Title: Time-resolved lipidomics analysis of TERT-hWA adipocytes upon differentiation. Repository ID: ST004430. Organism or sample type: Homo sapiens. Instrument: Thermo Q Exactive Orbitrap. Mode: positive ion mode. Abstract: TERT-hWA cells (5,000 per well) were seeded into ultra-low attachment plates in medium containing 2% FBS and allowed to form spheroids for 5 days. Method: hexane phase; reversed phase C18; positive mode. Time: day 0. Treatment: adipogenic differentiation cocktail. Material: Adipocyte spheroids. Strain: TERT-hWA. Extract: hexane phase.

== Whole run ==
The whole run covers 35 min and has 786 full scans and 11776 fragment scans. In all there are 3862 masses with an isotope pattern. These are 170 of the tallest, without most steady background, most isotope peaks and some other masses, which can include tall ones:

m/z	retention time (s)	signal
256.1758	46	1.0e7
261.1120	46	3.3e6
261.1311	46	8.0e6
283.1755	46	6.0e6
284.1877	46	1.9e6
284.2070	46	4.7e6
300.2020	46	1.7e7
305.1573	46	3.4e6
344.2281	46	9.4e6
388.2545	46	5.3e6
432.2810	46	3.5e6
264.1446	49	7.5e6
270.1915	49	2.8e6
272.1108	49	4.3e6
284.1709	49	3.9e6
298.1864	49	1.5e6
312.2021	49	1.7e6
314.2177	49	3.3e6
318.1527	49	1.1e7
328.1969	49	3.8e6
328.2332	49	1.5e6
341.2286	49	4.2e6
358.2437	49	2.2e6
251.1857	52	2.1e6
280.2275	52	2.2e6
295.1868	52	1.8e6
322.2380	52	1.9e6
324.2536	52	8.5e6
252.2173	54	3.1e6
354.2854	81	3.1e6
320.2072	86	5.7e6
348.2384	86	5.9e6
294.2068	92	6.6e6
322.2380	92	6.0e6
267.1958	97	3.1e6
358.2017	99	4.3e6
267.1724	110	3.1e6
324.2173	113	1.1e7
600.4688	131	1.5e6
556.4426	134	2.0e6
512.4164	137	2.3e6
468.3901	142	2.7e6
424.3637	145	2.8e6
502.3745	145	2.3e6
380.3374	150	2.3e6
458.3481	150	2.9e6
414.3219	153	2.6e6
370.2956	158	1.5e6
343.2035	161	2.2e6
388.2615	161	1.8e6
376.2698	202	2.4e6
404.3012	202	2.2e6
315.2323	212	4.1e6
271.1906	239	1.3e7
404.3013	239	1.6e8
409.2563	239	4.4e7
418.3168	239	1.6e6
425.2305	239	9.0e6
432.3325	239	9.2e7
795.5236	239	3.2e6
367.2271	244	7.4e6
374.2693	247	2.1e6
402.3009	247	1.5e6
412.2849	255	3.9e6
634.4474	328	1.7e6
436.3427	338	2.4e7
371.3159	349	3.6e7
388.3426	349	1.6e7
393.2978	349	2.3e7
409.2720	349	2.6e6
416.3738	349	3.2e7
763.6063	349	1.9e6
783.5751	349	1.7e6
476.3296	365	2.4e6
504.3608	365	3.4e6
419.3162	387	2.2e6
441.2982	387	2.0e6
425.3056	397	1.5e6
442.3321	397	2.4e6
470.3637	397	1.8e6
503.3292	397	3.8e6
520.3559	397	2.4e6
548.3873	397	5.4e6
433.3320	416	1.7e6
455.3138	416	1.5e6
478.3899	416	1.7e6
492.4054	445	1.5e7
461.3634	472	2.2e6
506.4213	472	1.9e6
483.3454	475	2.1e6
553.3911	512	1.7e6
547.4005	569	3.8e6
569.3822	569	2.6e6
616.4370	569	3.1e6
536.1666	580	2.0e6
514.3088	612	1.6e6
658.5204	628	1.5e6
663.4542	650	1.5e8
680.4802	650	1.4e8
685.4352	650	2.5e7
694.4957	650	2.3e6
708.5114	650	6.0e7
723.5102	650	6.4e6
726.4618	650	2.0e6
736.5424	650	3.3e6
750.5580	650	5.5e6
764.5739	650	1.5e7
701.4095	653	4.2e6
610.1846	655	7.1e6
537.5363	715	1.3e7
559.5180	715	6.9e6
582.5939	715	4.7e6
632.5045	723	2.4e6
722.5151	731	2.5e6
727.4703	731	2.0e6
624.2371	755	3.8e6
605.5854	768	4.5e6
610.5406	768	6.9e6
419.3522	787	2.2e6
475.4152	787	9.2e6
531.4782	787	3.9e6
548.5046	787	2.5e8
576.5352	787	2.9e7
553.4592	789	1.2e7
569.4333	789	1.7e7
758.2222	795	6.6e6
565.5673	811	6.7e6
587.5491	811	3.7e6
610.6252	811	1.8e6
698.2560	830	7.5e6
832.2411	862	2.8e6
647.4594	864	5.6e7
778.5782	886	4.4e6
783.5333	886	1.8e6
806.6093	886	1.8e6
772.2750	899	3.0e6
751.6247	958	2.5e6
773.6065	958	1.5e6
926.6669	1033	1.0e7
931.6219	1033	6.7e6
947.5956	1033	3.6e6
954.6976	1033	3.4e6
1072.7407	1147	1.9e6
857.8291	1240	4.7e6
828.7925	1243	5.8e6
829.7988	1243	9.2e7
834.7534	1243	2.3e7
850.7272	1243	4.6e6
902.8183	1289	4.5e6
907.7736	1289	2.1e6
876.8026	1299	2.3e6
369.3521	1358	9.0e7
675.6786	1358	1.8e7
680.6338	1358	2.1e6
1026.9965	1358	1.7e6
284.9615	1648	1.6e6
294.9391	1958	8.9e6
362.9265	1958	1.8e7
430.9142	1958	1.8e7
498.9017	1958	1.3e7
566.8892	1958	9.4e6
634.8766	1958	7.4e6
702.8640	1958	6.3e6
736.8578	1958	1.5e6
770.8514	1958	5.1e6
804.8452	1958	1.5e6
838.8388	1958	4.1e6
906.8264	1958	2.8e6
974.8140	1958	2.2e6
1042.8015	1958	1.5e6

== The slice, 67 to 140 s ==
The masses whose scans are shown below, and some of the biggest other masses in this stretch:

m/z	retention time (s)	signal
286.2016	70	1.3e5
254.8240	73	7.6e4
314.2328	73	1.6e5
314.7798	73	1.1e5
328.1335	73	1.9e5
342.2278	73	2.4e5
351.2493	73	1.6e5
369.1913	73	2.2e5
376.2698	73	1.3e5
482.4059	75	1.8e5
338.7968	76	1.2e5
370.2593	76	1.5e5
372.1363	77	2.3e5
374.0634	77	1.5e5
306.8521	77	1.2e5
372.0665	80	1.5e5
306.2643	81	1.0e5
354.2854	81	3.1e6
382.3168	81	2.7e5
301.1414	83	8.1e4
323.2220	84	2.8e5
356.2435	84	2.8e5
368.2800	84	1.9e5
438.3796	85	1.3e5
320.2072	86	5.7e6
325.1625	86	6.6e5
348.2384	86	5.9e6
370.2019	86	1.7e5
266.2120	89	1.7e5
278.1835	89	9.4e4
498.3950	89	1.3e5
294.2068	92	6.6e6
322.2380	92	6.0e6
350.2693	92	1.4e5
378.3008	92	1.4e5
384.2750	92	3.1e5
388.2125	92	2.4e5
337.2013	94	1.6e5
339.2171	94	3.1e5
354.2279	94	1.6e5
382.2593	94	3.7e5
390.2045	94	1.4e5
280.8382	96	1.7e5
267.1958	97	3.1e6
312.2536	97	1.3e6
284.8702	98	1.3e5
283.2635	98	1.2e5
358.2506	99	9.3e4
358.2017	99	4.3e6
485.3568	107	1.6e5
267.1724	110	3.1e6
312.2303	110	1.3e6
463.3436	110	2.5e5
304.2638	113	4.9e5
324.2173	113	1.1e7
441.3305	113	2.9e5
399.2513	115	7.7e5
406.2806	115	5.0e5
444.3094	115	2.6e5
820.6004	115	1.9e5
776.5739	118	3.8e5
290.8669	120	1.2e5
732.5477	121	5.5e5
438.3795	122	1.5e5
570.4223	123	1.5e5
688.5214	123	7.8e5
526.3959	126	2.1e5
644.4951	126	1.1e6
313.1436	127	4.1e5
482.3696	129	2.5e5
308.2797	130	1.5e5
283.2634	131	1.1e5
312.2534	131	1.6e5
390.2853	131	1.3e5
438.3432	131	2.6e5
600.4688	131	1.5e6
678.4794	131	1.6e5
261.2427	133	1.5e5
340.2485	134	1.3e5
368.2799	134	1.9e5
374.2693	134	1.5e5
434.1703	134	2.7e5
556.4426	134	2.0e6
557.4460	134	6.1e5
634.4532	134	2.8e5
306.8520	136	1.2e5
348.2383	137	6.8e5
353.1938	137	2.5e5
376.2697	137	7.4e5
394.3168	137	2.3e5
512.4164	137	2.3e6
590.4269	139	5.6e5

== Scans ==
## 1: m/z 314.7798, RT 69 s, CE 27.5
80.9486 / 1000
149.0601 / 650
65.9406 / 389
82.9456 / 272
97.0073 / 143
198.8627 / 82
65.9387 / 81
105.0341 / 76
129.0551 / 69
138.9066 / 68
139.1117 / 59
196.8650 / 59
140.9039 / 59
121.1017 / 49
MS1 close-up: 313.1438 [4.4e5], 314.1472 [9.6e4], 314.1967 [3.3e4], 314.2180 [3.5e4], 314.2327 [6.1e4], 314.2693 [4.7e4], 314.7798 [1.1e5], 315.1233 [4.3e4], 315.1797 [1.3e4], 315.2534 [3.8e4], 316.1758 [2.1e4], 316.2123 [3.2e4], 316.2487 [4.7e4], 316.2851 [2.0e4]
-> Reads as inorganic or metal-containing ion. Confidence 0.80. The spectrum may be mixed.

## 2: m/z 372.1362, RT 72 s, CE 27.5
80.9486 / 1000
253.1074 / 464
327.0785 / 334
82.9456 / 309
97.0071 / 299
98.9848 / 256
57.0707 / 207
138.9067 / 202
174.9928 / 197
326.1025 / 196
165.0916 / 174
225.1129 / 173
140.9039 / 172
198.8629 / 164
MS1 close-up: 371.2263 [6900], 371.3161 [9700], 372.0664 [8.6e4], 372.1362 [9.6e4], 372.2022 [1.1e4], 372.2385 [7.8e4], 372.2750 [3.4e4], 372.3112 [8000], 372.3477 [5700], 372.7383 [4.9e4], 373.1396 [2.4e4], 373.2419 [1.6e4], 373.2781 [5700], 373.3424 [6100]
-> Precursor loses C2H7N to 327.0785. Fragments with one fitting formula: 165.0916 C10H13O2+. The spectrum may be mixed.

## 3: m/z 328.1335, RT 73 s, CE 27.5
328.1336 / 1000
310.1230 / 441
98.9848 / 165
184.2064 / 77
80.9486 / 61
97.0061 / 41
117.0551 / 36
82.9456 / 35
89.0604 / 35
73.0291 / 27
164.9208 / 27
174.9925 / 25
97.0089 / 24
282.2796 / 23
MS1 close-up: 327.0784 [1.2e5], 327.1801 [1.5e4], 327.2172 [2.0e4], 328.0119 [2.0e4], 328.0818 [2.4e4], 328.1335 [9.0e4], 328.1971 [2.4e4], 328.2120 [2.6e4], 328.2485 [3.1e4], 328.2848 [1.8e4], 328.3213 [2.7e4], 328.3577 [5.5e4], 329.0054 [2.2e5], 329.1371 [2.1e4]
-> Precursor loses H2O to 310.1230. Fragments with one fitting formula: 117.0551 C5H9O3+, 89.0604 C4H9O2+, 73.0291 C3H5O2+. The spectrum may be mixed.

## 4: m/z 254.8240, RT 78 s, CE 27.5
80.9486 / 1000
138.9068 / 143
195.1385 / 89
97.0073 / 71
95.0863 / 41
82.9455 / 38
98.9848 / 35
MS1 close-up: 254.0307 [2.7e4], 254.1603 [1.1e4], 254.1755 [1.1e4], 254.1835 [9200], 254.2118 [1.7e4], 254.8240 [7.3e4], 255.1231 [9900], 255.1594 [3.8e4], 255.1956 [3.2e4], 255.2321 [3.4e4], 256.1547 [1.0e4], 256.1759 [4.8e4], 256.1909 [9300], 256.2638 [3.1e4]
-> Probably not a sample metabolite as such: salt cluster ion, Cl4Na5+. Confidence 0.97. The spectrum may be mixed.

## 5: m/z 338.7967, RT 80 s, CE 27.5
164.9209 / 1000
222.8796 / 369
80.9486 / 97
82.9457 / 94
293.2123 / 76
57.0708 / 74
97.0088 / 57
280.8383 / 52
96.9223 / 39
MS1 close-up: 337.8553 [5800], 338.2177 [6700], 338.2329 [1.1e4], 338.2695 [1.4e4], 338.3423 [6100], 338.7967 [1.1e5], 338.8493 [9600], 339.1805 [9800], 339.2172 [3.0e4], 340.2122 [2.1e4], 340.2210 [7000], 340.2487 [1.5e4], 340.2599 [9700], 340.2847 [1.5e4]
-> Reads as inorganic or metal-containing ion. Confidence 0.80.

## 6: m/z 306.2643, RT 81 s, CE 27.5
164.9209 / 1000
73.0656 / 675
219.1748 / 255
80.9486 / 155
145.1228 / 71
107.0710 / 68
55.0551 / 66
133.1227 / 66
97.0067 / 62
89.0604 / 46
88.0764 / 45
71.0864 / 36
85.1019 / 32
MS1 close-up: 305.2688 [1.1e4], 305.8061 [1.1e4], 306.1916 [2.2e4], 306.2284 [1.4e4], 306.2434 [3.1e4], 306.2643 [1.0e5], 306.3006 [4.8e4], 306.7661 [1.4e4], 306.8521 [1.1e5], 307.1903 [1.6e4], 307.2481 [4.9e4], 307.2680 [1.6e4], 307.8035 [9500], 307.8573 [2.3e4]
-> Ion formula probably C16H36NO4+. This ion alone may not settle the call. Much of the strong signal is not assigned to this ion. The spectrum may be mixed.

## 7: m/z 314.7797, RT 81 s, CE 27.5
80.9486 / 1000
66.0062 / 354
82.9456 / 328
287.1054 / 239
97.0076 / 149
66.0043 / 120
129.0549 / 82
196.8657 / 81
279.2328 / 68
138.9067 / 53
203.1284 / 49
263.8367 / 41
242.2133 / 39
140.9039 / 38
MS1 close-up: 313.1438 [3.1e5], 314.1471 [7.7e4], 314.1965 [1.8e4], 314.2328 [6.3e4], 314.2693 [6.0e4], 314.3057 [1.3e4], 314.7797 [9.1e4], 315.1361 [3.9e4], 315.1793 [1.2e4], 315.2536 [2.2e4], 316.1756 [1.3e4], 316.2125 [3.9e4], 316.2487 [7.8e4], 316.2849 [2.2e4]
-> Reads as inorganic or metal-containing ion. Confidence 0.80. The spectrum may be mixed.

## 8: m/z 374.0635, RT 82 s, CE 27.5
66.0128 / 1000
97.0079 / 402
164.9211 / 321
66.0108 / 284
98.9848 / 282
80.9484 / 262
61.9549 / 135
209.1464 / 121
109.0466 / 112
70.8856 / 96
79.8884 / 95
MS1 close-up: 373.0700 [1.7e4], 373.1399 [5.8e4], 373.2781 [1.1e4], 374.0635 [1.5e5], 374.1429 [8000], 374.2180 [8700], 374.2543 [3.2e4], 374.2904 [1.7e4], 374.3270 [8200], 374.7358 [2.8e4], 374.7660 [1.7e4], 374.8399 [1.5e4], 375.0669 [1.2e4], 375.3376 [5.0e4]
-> Reads as inorganic or metal-containing ion. A better scan would help confirm this. Confidence 0.78.

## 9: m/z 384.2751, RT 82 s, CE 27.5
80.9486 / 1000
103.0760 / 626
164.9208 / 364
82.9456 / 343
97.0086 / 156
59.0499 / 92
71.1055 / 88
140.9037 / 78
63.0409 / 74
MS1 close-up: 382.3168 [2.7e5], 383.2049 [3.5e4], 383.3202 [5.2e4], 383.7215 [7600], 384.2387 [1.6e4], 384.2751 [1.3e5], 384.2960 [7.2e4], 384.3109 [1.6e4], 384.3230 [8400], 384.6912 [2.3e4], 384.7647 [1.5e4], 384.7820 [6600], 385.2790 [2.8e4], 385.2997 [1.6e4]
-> Ion formula probably C21H38NO5+. This ion alone may not settle the call. Much of the strong signal is not assigned to this ion. The spectrum may be mixed.

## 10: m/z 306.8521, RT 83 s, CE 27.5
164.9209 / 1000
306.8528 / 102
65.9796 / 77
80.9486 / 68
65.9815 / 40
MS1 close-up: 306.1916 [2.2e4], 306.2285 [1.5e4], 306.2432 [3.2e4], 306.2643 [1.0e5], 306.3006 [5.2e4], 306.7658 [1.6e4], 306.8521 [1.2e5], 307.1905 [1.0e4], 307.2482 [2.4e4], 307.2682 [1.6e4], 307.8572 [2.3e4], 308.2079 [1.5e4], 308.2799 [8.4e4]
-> Reads as inorganic or metal-containing ion. Confidence 0.80.

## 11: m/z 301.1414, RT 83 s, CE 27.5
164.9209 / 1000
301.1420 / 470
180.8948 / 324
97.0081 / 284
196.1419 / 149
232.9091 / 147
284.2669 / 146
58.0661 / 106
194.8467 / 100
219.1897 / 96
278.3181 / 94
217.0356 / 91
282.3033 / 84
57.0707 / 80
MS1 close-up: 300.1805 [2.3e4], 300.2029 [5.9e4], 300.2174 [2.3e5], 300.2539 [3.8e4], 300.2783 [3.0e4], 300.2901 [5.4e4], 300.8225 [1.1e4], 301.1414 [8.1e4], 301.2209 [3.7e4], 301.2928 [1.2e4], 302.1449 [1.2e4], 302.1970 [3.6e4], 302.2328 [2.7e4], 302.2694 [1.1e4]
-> The ion is C16H22NaO4+. This ion alone may not settle the call. Much of the strong signal is not assigned to this ion. The spectrum may be mixed.

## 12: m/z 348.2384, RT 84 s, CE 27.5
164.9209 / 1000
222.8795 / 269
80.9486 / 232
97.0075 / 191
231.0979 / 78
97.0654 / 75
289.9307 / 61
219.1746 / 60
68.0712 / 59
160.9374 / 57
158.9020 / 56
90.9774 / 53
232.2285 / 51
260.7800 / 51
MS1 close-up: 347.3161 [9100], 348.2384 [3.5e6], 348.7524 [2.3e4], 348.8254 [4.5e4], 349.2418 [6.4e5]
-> Ion formula probably C17H34NO6+. The call may need more than this one scan. Much of the strong signal is not assigned to this ion.

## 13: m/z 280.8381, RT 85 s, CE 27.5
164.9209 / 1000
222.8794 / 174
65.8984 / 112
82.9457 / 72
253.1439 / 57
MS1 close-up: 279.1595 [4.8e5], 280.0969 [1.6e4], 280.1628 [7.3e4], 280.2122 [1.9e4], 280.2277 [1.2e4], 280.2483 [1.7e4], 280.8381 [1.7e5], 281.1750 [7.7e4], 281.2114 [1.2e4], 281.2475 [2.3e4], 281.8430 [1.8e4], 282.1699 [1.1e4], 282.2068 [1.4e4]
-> Reads as inorganic or metal-containing ion. Confidence 0.80.

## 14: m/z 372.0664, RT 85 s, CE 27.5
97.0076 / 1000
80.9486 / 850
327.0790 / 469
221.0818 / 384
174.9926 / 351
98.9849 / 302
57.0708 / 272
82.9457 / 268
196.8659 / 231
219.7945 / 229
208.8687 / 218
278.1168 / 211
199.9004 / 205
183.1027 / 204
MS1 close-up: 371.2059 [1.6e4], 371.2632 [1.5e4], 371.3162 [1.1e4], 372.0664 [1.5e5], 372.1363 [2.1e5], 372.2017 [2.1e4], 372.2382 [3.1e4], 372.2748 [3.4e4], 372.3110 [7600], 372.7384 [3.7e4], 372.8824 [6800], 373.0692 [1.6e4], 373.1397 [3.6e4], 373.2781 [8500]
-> Reads as inorganic or metal-containing ion. A better scan would help confirm this. Confidence 0.78. The spectrum may be mixed.

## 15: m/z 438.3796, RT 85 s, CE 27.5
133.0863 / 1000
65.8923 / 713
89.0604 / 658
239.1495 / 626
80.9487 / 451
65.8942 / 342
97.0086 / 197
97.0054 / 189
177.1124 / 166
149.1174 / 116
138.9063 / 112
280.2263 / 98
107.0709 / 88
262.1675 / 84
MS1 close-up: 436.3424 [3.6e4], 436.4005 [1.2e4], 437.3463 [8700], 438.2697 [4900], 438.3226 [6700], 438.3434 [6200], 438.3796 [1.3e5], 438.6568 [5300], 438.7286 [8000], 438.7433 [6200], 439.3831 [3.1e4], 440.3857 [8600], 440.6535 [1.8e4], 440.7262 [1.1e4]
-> Ion formula probably C23H52NO6+. Confidence 0.51.
Peak formulas, by exact mass: 107.0709: C4H11O3+; 149.1174: C7H17O3+; 239.1495: C10H23O6+
Structure candidates for C23H48O6 [M+NH4]+, most likely first: 2-[2-[2-[2-(2-tridecoxyethoxy)ethoxy]ethoxy]ethoxy]ethanol, CCCCCCCCCCCCCOCCOCCOCCOCCOCCO 0.14; none of these 0.86

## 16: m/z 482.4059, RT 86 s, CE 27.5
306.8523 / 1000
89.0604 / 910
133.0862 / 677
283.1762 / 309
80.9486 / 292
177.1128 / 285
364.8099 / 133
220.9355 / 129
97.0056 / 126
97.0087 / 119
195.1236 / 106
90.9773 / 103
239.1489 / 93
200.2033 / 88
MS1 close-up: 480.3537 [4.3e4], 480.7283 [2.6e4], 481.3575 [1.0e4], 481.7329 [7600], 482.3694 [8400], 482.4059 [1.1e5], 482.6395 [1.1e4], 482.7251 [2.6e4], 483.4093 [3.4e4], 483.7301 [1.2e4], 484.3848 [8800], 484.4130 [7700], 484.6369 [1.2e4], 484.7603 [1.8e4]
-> Ion C25H56NO7+, likely [M+NH4]+ of C25H52O7; structure open. Confidence 0.95. Class: Organooxygen compounds.
Peak formulas, by exact mass: 195.1236: C8H19O5+; 239.1489: C10H23O6+; 283.1762: C12H27O7+
Structure candidates for C25H52O7 [M+NH4]+, most likely first: CCCCCCCCCCCCCOCCOCCOCCOCCOCCOCCO 0.29; CC(C)CCCCCCCCCCOCCOCCOCCOCCOCCOCCO 0.04; CCCCCCCCCCCC(C)OCCOCCOCCOCCOCCOCCO (in silico) 0.04; none of these 0.63

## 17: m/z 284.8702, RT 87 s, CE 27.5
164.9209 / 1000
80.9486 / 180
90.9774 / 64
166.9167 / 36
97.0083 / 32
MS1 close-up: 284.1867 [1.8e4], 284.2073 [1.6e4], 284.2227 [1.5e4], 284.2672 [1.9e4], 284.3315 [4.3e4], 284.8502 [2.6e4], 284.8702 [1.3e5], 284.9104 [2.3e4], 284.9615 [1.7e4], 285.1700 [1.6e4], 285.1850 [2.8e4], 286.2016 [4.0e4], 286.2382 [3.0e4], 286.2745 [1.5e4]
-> Reads as inorganic or metal-containing ion. Confidence 0.80. The spectrum may be mixed.

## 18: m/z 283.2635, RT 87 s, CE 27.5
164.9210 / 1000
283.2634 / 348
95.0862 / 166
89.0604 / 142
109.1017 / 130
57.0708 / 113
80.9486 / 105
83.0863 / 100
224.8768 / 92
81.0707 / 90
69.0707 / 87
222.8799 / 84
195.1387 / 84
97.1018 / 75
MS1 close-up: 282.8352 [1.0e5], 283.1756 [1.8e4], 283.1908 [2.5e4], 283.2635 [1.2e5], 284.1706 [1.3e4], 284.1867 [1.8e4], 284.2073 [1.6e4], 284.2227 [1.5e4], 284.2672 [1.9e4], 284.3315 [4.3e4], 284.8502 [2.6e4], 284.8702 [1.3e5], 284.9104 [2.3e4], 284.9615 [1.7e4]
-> Ion C18H35O2+, likely [M+H]+ of C18H34O2; structure open. Much of the strong signal is not assigned to this ion. The spectrum may be mixed.

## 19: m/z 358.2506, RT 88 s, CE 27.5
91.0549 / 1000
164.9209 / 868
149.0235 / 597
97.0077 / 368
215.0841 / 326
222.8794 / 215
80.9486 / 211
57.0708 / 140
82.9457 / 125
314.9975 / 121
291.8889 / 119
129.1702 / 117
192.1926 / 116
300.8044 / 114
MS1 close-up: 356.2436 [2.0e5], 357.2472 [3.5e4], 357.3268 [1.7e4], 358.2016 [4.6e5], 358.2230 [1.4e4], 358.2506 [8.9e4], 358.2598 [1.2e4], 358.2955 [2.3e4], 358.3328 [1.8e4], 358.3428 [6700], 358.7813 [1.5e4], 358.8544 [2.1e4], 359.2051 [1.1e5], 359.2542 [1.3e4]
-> Ion formula probably C19H34NO5+. The selected precursor is its M+2 isotope peak. The spectrum may be mixed.

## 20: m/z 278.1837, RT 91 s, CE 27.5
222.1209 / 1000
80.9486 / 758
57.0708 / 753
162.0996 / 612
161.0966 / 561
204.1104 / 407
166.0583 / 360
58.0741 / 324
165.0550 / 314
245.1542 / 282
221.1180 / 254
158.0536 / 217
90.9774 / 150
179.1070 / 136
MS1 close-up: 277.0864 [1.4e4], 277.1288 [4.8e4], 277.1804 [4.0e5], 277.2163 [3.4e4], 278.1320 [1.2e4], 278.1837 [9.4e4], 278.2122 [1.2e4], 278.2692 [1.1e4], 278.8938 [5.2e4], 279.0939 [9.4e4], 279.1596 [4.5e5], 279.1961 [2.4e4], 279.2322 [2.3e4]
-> Ion formula probably C17H25O3+. The selected precursor is its M+1 isotope peak.

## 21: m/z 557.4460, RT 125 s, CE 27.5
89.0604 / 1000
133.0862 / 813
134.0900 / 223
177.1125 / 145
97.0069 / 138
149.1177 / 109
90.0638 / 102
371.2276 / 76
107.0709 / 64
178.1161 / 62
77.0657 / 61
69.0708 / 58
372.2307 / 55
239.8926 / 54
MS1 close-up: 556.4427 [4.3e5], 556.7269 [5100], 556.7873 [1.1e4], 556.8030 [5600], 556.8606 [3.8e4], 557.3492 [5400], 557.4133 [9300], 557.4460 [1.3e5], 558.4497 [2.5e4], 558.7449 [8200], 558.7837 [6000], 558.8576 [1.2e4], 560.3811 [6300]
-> Tentatively Octaethylene glycol monododecyl ether, CCCCCCCCCCCCOCCOCCOCCOCCOCCOCCOCCOCCO or a related isomer (C28H58O9, [M+NH4]+). Confidence 0.66. Class: Organooxygen compounds. The selected precursor is its M+1 isotope peak.

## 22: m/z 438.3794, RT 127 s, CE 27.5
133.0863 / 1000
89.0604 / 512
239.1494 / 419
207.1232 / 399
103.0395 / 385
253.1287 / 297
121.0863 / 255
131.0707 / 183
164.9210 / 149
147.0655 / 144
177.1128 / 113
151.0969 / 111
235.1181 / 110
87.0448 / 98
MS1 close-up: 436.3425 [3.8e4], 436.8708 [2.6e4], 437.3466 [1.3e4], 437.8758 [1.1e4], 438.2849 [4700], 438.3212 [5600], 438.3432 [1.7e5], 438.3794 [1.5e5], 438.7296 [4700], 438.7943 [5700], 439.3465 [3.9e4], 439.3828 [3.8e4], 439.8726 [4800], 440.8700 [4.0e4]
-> Ion formula probably C23H52NO6+. Confidence 0.58. The spectrum may be mixed.
Peak formulas, by exact mass: 87.0448: C4H7O2+; 103.0395: C4H7O3+; 121.0863: C5H13O3+; 131.0707: C6H11O3+; 147.0655: C6H11O4+; 151.0969: C6H15O4+; 207.1232: C9H19O5+; 239.1494: C10H23O6+
Structure candidates for C23H48O6 [M+NH4]+, most likely first: 2-[2-[2-[2-(2-tridecoxyethoxy)ethoxy]ethoxy]ethoxy]ethanol, CCCCCCCCCCCCCOCCOCCOCCOCCOCCO 0.38; none of these 0.62

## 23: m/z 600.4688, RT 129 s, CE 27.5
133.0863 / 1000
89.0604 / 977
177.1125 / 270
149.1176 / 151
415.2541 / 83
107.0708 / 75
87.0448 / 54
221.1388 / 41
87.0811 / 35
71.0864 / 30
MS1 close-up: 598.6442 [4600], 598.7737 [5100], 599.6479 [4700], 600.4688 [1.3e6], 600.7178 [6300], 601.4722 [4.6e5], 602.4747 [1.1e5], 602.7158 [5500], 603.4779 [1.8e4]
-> [M+NH4]+ of C30H62O10; probably Polidocanol, CCCCCCCCCCCCOCCOCCOCCOCCOCCOCCOCCOCCOCCO or a near isomer. Confidence 0.86. Class: Organooxygen compounds.
Peak formulas, by exact mass: 87.0448: C4H7O2+; 89.0604: C4H9O2+; 107.0708: C4H11O3+; 133.0863: C6H13O3+; 149.1176: C7H17O3+; 177.1125: C8H17O4+; 221.1388: C10H21O5+; 415.2541: C18H39O10+

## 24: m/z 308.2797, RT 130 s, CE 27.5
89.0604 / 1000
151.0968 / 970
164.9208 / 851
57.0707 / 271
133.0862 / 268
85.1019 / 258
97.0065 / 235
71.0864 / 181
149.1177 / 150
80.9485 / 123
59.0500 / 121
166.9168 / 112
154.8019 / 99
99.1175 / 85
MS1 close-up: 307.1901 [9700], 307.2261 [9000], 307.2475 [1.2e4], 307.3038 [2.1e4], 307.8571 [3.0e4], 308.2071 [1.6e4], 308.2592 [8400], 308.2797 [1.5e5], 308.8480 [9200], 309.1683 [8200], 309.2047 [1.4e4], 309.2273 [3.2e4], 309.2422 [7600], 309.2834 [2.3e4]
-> Ion C16H38NO4+, likely [M+NH4]+ of C16H34O4; structure open. Confidence 0.85. Class: Organooxygen compounds.
Peak formulas, by exact mass: 57.0707: C4H9+; 59.0500: C3H7O+; 71.0864: C5H11+; 85.1019: C6H13+; 99.1175: C7H15+; 149.1177: C7H17O3+; 151.0968: C6H15O4+
Structure candidates for C16H34O4 [M+NH4]+, most likely first: 2-[2-(2-decoxyethoxy)ethoxy]ethanol, CCCCCCCCCCOCCOCCOCCO 0.22; 2-[2-(2-decan-2-yloxyethoxy)ethoxy]ethanol, CCCCCCCCC(C)OCCOCCOCCO 0.16; 2-[2-[2-(3-methylnonoxy)ethoxy]ethoxy]ethanol, CCCCCCC(C)CCOCCOCCOCCO 0.03; 2-[2-(2-decan-3-yloxyethoxy)ethoxy]ethanol, CCCCCCCC(CC)OCCOCCOCCO 0.03; none of these 0.56

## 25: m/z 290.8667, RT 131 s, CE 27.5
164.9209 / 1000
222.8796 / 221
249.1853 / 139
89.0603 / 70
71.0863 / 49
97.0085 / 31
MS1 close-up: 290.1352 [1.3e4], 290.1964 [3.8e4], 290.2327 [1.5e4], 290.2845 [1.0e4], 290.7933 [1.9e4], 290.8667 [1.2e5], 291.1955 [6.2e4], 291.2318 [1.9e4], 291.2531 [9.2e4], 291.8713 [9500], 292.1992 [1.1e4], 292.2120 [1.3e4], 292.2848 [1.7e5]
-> Reads as inorganic or metal-containing ion. Confidence 0.80. The spectrum may be mixed.

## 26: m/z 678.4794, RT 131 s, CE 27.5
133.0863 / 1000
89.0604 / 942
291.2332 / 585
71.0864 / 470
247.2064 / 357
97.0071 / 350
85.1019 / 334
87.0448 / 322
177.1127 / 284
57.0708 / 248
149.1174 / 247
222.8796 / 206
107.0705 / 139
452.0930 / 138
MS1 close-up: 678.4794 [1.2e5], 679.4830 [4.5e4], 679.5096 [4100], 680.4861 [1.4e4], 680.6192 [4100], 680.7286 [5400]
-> Ion C35H68NO11+, likely [M+NH4]+ of C35H64O11; structure open. Confidence 0.94. Class: Phenol ethers.
Peak formulas, by exact mass: 57.0708: C4H9+; 71.0864: C5H11+; 85.1019: C6H13+; 87.0448: C4H7O2+; 89.0604: C4H9O2+; 107.0705: C4H11O3+; 133.0863: C6H13O3+; 149.1174: C7H17O3+; 177.1127: C8H17O4+; 247.2064: C17H27O+; 291.2332: C19H31O2+
Structure candidates for C35H64O11 [M+NH4]+, most likely first: CCCCCCCCCc1ccc(OCCOCCOCCOCCOCCOCCOCCOCCOCCOCCO)cc1 0.29; CCCCCCC(C)(C)c1ccc(OCCOCCOCCOCCOCCOCCOCCOCCOCCOCCO)cc1 0.14; CC(C)C(C)CC(C)(C)c1ccc(OCCOCCOCCOCCOCCOCCOCCOCCOCCOCCO)cc1 0.06; CC(C)CCCCCCc1ccc(OCCOCCOCCOCCOCCOCCOCCOCCOCCOCCO)cc1 0.03; none of these 0.48

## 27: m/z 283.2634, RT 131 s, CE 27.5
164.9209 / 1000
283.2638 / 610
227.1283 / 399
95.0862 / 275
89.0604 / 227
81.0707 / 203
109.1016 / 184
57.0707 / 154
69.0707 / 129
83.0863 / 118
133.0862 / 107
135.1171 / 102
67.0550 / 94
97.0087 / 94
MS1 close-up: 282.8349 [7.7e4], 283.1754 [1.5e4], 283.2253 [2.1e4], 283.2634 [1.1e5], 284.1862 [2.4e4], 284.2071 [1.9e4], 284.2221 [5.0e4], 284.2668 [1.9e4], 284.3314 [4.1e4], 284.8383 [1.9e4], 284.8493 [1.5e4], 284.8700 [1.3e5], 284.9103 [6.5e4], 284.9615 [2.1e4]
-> Ion C18H35O2+, likely [M+H]+ of C18H34O2; structure open. The spectrum may be mixed.

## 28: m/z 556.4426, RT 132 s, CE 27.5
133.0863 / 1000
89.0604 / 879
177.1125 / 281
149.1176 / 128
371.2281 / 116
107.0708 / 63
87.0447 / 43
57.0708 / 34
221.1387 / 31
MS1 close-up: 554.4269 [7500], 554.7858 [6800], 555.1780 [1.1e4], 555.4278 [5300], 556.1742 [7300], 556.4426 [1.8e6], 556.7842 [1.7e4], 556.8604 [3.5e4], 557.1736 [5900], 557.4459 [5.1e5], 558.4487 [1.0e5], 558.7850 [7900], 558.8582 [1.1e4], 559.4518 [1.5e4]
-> Tentatively Octaethylene glycol monododecyl ether, CCCCCCCCCCCCOCCOCCOCCOCCOCCOCCOCCOCCO or a related isomer (C28H58O9, [M+NH4]+). Confidence 0.70. Class: Organooxygen compounds.
Peak formulas, by exact mass: 87.0447: C4H7O2+; 89.0604: C4H9O2+; 107.0708: C4H11O3+; 133.0863: C6H13O3+; 149.1176: C7H17O3+; 177.1125: C8H17O4+; 371.2281: C16H35O9+

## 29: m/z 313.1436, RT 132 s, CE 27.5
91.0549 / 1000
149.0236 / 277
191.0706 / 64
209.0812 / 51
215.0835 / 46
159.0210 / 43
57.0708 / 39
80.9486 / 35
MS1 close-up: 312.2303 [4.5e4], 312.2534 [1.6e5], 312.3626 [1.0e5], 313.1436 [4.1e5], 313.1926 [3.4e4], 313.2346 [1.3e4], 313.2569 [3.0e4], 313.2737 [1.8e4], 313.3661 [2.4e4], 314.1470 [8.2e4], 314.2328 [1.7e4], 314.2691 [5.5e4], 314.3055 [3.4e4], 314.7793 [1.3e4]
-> [M+H]+ of C19H20O4; probably Benzyl butyl phthalate, CCCCOC(=O)c1ccccc1C(=O)OCc1ccccc1 or a near isomer. Confidence 0.83. Class: Benzene and substituted derivatives.
Peak formulas, by exact mass: 91.0549: C7H7+; 149.0236: C8H5O3+; 191.0706: C11H11O3+; 209.0812: C11H13O4+

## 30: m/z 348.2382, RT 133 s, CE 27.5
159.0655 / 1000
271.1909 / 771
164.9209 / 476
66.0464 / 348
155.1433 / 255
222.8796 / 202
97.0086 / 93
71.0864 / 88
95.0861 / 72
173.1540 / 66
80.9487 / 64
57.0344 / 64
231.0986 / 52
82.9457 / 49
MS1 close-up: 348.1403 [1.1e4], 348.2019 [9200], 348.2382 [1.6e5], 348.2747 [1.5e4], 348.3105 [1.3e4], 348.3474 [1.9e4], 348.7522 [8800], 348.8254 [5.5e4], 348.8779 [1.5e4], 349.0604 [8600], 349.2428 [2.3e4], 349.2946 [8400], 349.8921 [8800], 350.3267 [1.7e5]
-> Ion formula probably C17H34NO6+.
Peak formulas, by exact mass: 57.0344: C3H5O+; 71.0864: C5H11+; 95.0861: C7H11+; 155.1433: C10H19O+; 159.0655: C7H11O4+; 173.1540: C10H21O2+; 271.1909: C15H27O4+

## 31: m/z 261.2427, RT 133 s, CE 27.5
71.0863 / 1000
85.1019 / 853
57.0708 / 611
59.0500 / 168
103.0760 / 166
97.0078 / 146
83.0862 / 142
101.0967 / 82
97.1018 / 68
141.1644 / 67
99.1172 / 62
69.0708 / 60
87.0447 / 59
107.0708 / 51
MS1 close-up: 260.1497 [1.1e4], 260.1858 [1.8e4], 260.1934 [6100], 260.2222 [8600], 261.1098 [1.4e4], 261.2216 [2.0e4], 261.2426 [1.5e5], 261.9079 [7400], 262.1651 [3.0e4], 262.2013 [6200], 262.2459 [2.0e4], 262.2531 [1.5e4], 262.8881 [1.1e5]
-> Ion C15H33O3+, likely [M+H]+ of C15H32O3; structure open. Confidence 0.94. Class: Organooxygen compounds.
Peak formulas, by exact mass: 57.0708: C4H9+; 59.0500: C3H7O+; 69.0708: C5H9+; 71.0863: C5H11+; 83.0862: C6H11+; 85.1019: C6H13+; 87.0447: C4H7O2+; 97.1018: C7H13+; 99.1172: C7H15+; 101.0967: C6H13O+; 103.0760: C5H11O2+; 107.0708: C4H11O3+; 141.1644: C10H21+
Structure candidates for C15H32O3 [M+H]+, most likely first: 2-(2-undecoxyethoxy)ethanol, CCCCCCCCCCCOCCOCCO 0.08; 1-[2-(2-methoxyethoxy)ethoxy]decane, CCCCCCCCCCOCCOCCOC 0.06; 2-(1-decoxypropan-2-yloxy)ethanol, CCCCCCCCCCOCC(C)OCCO 0.04; CCCCCCCCCCOCCOCC(C)O (in silico) 0.03; none of these 0.79

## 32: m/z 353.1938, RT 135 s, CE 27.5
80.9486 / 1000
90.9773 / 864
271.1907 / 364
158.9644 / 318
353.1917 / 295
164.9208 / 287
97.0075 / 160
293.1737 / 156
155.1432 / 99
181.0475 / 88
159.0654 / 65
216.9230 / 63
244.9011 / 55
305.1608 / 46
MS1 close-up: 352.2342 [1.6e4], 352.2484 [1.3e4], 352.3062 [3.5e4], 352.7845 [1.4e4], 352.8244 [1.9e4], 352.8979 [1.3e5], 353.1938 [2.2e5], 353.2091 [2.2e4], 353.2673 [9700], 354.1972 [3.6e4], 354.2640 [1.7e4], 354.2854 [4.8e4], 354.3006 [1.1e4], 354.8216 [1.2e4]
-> The ion is C17H30NaO6+. Much of the strong signal is not assigned to this ion.

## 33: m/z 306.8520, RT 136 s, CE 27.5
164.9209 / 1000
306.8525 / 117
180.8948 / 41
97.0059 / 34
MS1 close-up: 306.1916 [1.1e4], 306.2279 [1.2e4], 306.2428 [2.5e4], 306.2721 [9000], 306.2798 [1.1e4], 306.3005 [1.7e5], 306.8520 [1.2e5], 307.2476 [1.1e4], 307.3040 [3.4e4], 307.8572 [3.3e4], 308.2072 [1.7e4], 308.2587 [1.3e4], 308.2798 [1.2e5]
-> Reads as inorganic or metal-containing ion. Confidence 0.80.

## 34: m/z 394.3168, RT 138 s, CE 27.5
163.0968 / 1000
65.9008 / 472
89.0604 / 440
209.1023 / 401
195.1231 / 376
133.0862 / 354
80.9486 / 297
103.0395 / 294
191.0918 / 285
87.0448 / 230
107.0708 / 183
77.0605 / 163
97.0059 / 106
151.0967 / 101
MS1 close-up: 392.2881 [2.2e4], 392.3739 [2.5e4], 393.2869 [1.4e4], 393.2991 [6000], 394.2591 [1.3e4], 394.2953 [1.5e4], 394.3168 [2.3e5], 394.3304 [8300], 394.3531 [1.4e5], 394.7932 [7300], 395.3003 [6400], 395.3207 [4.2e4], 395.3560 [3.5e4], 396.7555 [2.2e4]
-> Ion C20H44NO6+, likely [M+NH4]+ of C20H40O6; structure open. Confidence 0.87.
Peak formulas, by exact mass: 77.0605: C3H9O2+; 87.0448: C4H7O2+; 89.0604: C4H9O2+; 103.0395: C4H7O3+; 107.0708: C4H11O3+; 133.0862: C6H13O3+; 151.0967: C6H15O4+; 163.0968: C7H15O4+; 191.0918: C8H15O5+; 195.1231: C8H19O5+; 209.1023: C8H17O6+
Structure candidates for C20H40O6 [M+NH4]+, most likely first: 2-[2-[2-(2-dodecoxyethoxy)ethoxy]ethoxy]acetic acid, CCCCCCCCCCCCOCCOCCOCCOCC(=O)O 0.11; CCCCCCCCCCCCOC(=O)COCCOCCOCCO (in silico) 0.09; none of these 0.80

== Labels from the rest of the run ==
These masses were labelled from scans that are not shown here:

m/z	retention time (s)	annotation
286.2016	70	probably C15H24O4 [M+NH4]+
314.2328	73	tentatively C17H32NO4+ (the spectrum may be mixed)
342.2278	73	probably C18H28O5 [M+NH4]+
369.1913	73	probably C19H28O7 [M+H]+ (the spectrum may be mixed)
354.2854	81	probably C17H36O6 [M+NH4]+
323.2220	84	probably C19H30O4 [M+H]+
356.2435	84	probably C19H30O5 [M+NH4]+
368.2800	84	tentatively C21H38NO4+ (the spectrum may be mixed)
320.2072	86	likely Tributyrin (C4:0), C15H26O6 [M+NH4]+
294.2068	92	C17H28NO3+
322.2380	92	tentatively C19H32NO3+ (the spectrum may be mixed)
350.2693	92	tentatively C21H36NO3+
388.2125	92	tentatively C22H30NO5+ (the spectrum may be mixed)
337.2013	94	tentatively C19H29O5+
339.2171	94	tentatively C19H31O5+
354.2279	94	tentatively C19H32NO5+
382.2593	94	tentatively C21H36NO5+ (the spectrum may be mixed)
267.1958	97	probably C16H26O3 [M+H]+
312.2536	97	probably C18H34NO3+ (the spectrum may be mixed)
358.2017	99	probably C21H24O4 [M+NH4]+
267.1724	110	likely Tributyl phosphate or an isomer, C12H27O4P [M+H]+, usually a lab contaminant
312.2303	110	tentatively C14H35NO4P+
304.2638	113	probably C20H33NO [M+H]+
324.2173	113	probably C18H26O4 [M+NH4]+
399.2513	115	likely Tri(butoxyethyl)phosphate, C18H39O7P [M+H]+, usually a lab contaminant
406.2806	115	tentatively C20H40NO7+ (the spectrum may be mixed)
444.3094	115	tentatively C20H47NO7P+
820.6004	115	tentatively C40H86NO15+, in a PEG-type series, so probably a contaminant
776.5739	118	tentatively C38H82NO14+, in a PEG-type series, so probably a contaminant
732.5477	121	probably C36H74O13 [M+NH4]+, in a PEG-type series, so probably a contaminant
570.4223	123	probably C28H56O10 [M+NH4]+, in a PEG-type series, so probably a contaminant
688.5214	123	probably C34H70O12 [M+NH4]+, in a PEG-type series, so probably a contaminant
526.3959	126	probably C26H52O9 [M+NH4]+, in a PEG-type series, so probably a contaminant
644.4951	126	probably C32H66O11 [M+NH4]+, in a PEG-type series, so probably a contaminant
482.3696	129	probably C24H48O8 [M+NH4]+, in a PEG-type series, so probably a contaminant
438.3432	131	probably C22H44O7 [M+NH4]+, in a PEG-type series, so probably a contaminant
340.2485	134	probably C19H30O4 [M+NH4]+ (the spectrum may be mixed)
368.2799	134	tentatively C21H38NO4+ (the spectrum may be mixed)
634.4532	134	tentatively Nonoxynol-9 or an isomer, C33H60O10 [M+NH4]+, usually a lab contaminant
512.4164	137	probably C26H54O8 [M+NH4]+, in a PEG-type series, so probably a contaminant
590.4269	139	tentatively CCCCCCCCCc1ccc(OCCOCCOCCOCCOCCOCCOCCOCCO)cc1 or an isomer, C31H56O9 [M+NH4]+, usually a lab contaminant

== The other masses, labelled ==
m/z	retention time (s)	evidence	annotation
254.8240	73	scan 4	probably a salt cluster ion
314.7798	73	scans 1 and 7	probably an inorganic or metal-containing ion
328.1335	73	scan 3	unknown
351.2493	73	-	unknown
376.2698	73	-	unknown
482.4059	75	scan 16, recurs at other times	probably C25H52O7 [M+NH4]+ (perhaps background, or a peak's tail)
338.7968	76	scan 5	probably an inorganic or metal-containing ion
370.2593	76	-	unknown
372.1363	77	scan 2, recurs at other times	unknown (perhaps background, or a peak's tail)
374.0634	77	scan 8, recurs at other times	probably an inorganic or metal-containing ion (perhaps background, or a peak's tail)
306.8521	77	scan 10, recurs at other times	probably an inorganic or metal-containing ion (perhaps background, or a peak's tail)
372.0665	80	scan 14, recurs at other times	probably an inorganic or metal-containing ion (perhaps background, or a peak's tail)
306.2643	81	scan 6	tentatively C16H36NO4+ (the spectrum may be mixed)
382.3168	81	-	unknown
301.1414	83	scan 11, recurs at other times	probably C16H22NaO4+ (the spectrum may be mixed) (perhaps background, or a peak's tail)
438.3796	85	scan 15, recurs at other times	tentatively C23H52NO6+ (perhaps background, or a peak's tail)
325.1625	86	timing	probably [M+Na]+ of the molecule that gives 320.2072 (likely Tributyrin (C4:0))
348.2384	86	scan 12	tentatively C17H34NO6+ (the spectrum may be mixed)
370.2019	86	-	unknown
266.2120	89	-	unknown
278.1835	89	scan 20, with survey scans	probably an isotope peak of 277.1803
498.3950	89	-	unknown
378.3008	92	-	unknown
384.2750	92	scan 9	tentatively C21H38NO5+ (the spectrum may be mixed)
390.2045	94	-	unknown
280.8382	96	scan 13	probably an inorganic or metal-containing ion
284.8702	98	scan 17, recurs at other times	probably an inorganic or metal-containing ion (perhaps background, or a peak's tail)
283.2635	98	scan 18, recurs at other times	probably C18H34O2 [M+H]+ (the spectrum may be mixed) (perhaps background, or a peak's tail)
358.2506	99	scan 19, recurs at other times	perhaps an isotope peak of C19H34NO5+ (perhaps background, or a peak's tail)
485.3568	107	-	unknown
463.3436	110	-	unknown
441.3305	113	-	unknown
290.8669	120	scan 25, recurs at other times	probably an inorganic or metal-containing ion (perhaps background, or a peak's tail)
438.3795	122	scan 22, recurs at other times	tentatively C23H52NO6+ (the spectrum may be mixed) (perhaps background, or a peak's tail)
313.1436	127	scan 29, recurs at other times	likely Benzyl butyl phthalate or an isomer, C19H20O4 [M+H]+, usually a lab contaminant (perhaps background, or a peak's tail)
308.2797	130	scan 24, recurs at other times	probably C16H34O4 [M+NH4]+ (perhaps background, or a peak's tail)
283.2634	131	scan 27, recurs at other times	probably C18H34O2 [M+H]+ (the spectrum may be mixed) (perhaps background, or a peak's tail)
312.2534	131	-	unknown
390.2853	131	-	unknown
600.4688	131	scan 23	likely Polidocanol or an isomer, C30H62O10 [M+NH4]+, usually a lab contaminant
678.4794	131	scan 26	probably C35H64O11 [M+NH4]+, in a PEG-type series, so probably a contaminant
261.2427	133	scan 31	probably C15H32O3 [M+H]+
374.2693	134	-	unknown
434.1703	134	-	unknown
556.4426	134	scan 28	tentatively Octaethylene glycol monododecyl ether or an isomer, C28H58O9 [M+NH4]+, usually a lab contaminant
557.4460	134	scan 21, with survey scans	probably an isotope peak of 556.4426
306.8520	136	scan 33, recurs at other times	probably an inorganic or metal-containing ion (perhaps background, or a peak's tail)
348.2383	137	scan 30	tentatively C17H34NO6+
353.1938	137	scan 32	probably C17H30NaO6+ (the spectrum may be mixed)
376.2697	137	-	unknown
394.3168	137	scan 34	probably C20H40O6 [M+NH4]+, in a PEG-type series, so probably a contaminant

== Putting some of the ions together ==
- At 86 s, 2 masses probably come from one molecule, likely Tributyrin (C4:0) (C15H26O6): 320.2072 [M+NH4]+ and 325.1625 [M+Na]+.